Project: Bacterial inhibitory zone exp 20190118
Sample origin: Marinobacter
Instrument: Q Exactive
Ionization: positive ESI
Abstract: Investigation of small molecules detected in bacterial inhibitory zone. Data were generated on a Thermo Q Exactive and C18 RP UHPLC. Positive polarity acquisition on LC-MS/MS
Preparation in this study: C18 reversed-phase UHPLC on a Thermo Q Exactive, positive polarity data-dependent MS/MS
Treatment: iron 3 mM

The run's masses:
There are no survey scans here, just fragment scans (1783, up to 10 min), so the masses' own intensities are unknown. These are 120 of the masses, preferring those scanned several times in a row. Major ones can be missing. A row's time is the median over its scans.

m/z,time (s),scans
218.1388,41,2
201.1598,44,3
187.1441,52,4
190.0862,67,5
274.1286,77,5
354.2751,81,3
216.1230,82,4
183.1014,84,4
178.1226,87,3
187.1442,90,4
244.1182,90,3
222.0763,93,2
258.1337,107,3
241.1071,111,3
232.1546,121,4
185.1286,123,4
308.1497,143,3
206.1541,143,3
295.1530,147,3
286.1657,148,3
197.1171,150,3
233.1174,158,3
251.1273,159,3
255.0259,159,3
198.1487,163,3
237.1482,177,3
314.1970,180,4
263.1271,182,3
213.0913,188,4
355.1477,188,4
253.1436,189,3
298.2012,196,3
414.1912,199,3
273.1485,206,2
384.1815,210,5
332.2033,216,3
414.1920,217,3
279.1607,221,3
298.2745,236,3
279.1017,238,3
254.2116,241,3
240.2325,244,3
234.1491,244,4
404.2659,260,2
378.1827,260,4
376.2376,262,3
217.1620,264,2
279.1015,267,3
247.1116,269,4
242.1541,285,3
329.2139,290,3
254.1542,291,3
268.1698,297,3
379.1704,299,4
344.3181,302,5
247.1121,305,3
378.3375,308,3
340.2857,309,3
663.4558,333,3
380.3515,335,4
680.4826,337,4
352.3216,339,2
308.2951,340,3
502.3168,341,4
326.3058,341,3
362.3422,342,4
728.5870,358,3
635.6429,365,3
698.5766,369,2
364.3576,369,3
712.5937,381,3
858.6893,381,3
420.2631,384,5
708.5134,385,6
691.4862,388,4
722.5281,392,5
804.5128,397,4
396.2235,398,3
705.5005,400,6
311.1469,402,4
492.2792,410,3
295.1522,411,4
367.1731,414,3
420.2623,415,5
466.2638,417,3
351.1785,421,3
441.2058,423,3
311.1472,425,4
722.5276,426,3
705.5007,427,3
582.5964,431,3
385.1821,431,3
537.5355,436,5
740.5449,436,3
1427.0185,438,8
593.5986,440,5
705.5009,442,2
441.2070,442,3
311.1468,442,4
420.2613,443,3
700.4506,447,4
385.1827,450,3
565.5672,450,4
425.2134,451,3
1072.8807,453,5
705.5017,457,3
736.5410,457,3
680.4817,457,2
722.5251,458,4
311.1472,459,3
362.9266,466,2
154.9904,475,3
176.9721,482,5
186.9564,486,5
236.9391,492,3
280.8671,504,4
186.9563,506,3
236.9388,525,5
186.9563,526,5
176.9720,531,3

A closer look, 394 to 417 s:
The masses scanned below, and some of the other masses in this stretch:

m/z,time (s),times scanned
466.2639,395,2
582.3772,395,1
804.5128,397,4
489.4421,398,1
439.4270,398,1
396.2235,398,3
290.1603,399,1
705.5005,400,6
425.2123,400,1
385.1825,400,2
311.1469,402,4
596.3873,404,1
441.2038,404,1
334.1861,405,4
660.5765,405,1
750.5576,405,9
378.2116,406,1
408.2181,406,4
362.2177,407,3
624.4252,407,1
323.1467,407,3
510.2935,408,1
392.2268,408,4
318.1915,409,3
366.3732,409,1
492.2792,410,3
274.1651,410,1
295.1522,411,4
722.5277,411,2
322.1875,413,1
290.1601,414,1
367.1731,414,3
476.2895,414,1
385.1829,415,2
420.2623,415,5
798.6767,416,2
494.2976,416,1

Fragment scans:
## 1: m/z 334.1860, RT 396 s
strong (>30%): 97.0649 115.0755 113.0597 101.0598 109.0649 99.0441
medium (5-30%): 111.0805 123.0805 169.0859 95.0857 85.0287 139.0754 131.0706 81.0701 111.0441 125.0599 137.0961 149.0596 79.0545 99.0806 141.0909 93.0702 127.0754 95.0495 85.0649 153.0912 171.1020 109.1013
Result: C15H28NO7+; most likely C15H24O7 as [M+NH4]+. No structure assigned.

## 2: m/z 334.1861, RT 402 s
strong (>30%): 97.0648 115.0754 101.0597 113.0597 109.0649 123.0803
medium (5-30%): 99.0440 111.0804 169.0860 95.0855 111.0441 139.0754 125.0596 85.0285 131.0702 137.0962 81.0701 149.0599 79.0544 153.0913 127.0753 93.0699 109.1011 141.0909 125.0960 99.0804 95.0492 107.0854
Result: Peaks explained: 115.0754 C6H11O2+, 97.0648 C6H9O+. C15H28NO7+; most likely C15H24O7 as [M+NH4]+. No structure assigned.

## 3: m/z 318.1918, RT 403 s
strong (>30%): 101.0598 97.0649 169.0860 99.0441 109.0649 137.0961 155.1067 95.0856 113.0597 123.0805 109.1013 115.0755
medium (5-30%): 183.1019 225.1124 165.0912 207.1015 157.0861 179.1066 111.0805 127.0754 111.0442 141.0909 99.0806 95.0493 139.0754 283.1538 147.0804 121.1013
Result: C15H28NO6+; most likely C15H24O6 as [M+NH4]+. No structure assigned.

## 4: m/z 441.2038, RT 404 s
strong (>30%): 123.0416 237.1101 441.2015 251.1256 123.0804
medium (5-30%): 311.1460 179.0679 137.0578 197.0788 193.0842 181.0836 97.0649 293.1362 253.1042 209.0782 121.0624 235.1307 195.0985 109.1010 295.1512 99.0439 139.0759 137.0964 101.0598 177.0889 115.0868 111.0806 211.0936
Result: Likely magnesium adduct ion: MgC17H34N2O8Na+.

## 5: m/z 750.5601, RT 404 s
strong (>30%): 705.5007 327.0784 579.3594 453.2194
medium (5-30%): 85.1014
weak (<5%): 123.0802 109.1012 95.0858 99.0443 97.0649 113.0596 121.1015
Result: Losses from the precursor: C2H7N to 705.5007. Small ions: 85.1014 C6H13+. No confident formula. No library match.

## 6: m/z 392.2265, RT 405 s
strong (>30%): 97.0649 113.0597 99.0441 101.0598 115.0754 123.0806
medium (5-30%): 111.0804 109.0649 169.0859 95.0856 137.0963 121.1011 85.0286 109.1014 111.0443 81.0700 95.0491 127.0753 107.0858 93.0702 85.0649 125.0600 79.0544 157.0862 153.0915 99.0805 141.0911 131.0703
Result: Fragments: 113.0597 C6H9O2+, 101.0598 C5H9O2+, 99.0441 C5H7O2+, 97.0649 C6H9O+. C18H34NO8+; most likely C18H30O8 as [M+NH4]+. No structure assigned.
Chance of each structure for C18H30O8 [M+NH4]+:
  CC(OCC1CO1)C(OCC1CO1)C(OCC1CO1)C(C)OCC1CO1, p=7%
  C(OCC(COCC1CO1)C(COCC1CO1)COCC1CO1)C1CO1, p=4%
  something else, p=89%

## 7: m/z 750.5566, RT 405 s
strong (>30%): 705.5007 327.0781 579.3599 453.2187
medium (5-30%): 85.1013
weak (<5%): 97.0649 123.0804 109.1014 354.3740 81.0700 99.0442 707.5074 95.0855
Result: Losses from the precursor: C2H7N to 705.5007. Small ions: 85.1013 C6H13+. No confident formula. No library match.

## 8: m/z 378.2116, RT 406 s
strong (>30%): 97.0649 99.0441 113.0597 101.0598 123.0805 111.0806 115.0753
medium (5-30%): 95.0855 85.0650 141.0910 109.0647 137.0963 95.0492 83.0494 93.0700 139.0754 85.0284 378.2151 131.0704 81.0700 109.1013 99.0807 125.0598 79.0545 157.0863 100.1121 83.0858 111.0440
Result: Fragments: 113.0597 C6H9O2+, 101.0598 C5H9O2+, 99.0441 C5H7O2+, 97.0649 C6H9O+. Ion formula C17H32NO8+; adduct and structure open.
Chance of each structure for C17H28O8 [M+NH4]+:
  C(OCC(COCC1CO1)(COCC1CO1)COCC1CO1)C1CO1, p=25%
  something else, p=75%

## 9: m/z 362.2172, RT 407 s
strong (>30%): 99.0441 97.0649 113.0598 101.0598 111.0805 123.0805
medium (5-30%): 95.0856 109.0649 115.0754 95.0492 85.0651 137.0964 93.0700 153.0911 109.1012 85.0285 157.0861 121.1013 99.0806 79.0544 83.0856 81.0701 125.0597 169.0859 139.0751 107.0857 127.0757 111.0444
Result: Assigned ions: 113.0598 C6H9O2+, 111.0805 C7H11O+, 101.0598 C5H9O2+, 99.0441 C5H7O2+, 97.0649 C6H9O+, 95.0856 C7H11+. C17H32NO7+; most likely C17H28O7 as [M+NH4]+. No structure assigned.

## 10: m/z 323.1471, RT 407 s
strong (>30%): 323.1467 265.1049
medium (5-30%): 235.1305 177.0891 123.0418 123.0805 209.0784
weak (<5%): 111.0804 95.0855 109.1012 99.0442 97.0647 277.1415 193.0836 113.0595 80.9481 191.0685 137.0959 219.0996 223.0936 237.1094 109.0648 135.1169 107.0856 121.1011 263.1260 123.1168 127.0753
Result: Losses from the precursor: C6H10O4 to 177.0891. Assigned product ions: 265.1049 C12H18NaO5+, 235.1305 C12H20NaO3+, 209.0784 C9H14NaO4+, 177.0891 C9H14NaO2+, 123.0418 C5H8NaO2+, 111.0804 C7H11O+. C15H24NaO6+; most likely C15H24O6 as [M+Na]+. No structure assigned.

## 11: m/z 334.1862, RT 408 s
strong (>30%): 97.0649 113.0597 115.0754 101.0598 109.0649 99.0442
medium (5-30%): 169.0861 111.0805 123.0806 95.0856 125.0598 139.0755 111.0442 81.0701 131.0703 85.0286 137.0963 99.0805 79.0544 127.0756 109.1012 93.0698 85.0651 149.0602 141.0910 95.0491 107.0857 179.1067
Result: C15H28NO7+; most likely C15H24O7 as [M+NH4]+. No structure assigned.

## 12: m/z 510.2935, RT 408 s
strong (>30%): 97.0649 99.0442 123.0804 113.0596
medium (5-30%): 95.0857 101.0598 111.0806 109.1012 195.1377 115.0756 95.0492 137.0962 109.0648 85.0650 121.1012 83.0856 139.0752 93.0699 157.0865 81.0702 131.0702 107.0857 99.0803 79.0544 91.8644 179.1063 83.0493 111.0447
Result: Best ion formula, uncertain: C23H44NO11+. Another ion of the same compound would help confirm this.

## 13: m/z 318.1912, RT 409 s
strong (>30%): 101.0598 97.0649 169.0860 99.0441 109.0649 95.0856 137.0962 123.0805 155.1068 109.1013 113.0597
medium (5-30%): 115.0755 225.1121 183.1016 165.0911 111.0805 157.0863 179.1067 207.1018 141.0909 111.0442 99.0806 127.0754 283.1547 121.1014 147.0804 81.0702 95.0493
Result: Assigned product ions: 101.0598 C5H9O2+, 97.0649 C6H9O+. C15H28NO6+; most likely C15H24O6 as [M+NH4]+. No structure assigned.

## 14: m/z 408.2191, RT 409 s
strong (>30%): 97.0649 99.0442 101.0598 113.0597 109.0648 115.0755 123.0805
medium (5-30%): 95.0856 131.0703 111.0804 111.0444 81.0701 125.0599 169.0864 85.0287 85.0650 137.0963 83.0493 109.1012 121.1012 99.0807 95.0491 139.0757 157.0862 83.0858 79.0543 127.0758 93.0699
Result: Small ions: 121.1012 C9H13+, 109.1012 C8H13+, 95.0856 C7H11+, 85.0287 C4H5O2+, 81.0701 C6H9+. Tentative formulas, best first: C22H34NO4S+ 0.32; C25H30NO4+ 0.18. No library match.

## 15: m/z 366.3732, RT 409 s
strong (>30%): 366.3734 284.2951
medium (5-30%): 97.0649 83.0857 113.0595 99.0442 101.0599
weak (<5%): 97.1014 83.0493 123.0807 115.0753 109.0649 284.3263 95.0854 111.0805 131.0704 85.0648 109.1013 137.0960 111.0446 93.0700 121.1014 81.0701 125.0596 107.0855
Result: Best ion formula, uncertain: C24H48NO+.

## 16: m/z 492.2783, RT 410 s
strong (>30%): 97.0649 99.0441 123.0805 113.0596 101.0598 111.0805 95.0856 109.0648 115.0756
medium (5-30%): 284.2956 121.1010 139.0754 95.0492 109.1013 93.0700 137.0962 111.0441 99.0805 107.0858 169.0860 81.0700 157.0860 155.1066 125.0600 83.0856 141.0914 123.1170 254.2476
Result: Small ions: 121.1010 C9H13+, 109.1013 C8H13+, 107.0858 C8H11+, 95.0856 C7H11+, 93.0700 C7H9+. Tentative formulas, best first: C27H42NO5S+ 0.54; C23H42NO10+ 0.14. The first would be C27H41NO5S as [M+H]+. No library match. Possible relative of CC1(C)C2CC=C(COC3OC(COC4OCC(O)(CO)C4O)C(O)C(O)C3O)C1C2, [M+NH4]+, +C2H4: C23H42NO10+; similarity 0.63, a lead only.

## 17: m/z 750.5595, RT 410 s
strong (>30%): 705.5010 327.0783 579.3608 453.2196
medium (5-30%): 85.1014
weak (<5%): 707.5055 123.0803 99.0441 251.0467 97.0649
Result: Losses from the precursor: C2H7N to 705.5010. Small ions: 85.1014 C6H13+. No confident formula. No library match.

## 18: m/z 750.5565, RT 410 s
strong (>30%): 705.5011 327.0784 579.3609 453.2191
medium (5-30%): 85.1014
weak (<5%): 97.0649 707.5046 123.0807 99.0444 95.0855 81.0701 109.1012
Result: Losses from the precursor: C2H7N to 705.5011. Small ions: 85.1014 C6H13+. No confident formula. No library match.

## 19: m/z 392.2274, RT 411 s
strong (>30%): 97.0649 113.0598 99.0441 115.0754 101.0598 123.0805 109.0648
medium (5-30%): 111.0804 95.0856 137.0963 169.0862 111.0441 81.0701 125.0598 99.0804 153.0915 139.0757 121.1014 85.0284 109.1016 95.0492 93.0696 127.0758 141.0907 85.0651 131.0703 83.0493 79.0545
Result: Assigned product ions: 113.0598 C6H9O2+, 99.0441 C5H7O2+, 97.0649 C6H9O+. Best ion formula, uncertain: C18H34NO8+.

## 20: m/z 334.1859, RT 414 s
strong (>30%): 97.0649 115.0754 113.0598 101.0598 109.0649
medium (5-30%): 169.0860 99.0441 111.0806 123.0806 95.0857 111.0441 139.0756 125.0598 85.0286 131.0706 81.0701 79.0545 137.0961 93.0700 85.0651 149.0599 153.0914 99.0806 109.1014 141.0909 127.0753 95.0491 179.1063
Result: Peaks explained: 115.0754 C6H11O2+, 97.0649 C6H9O+. C15H28NO7+; most likely C15H24O7 as [M+NH4]+. No structure assigned.

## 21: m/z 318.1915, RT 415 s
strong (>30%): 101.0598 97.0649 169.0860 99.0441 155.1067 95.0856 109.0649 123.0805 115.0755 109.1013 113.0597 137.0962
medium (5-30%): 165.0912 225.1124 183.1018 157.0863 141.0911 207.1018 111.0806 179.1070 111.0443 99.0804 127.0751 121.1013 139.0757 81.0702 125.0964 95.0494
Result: Assigned ions: 169.0860 C9H13O3+, 155.1067 C9H15O2+, 101.0598 C5H9O2+, 99.0441 C5H7O2+, 97.0649 C6H9O+, 95.0856 C7H11+. C15H28NO6+; most likely C15H24O6 as [M+NH4]+. No structure assigned.

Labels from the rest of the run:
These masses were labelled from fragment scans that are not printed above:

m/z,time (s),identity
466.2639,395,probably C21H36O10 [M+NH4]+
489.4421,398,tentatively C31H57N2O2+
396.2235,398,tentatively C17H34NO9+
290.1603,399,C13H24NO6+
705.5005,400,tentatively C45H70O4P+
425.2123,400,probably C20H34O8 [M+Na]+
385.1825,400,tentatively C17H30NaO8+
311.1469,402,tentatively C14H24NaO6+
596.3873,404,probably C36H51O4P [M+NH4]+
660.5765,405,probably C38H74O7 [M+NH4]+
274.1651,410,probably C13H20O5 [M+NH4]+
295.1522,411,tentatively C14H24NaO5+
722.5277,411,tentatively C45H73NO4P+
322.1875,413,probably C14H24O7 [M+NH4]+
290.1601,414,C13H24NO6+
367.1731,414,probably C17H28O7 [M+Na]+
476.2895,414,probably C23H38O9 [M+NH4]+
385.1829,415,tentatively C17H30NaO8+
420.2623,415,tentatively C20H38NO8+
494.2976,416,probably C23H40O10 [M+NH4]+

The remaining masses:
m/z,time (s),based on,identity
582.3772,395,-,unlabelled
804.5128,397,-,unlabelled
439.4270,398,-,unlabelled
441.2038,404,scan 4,probably a magnesium adduct ion
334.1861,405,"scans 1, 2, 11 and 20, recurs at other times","probably C15H24O7 [M+NH4]+ (perhaps background, or a peak's tail)"
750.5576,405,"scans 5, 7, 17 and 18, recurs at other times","unlabelled (perhaps background, or a peak's tail)"
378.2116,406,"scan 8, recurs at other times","C17H32NO8+ (perhaps background, or a peak's tail)"
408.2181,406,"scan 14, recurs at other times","unlabelled (perhaps background, or a peak's tail)"
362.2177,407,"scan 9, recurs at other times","probably C17H28O7 [M+NH4]+ (perhaps background, or a peak's tail)"
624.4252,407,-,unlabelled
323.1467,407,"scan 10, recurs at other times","probably C15H24O6 [M+Na]+ (perhaps background, or a peak's tail)"
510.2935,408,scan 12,tentatively C23H44NO11+
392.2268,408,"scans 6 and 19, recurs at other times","probably C18H30O8 [M+NH4]+ (perhaps background, or a peak's tail)"
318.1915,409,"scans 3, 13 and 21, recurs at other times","probably C15H24O6 [M+NH4]+ (perhaps background, or a peak's tail)"
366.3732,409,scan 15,tentatively C24H48NO+
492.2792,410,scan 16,unlabelled
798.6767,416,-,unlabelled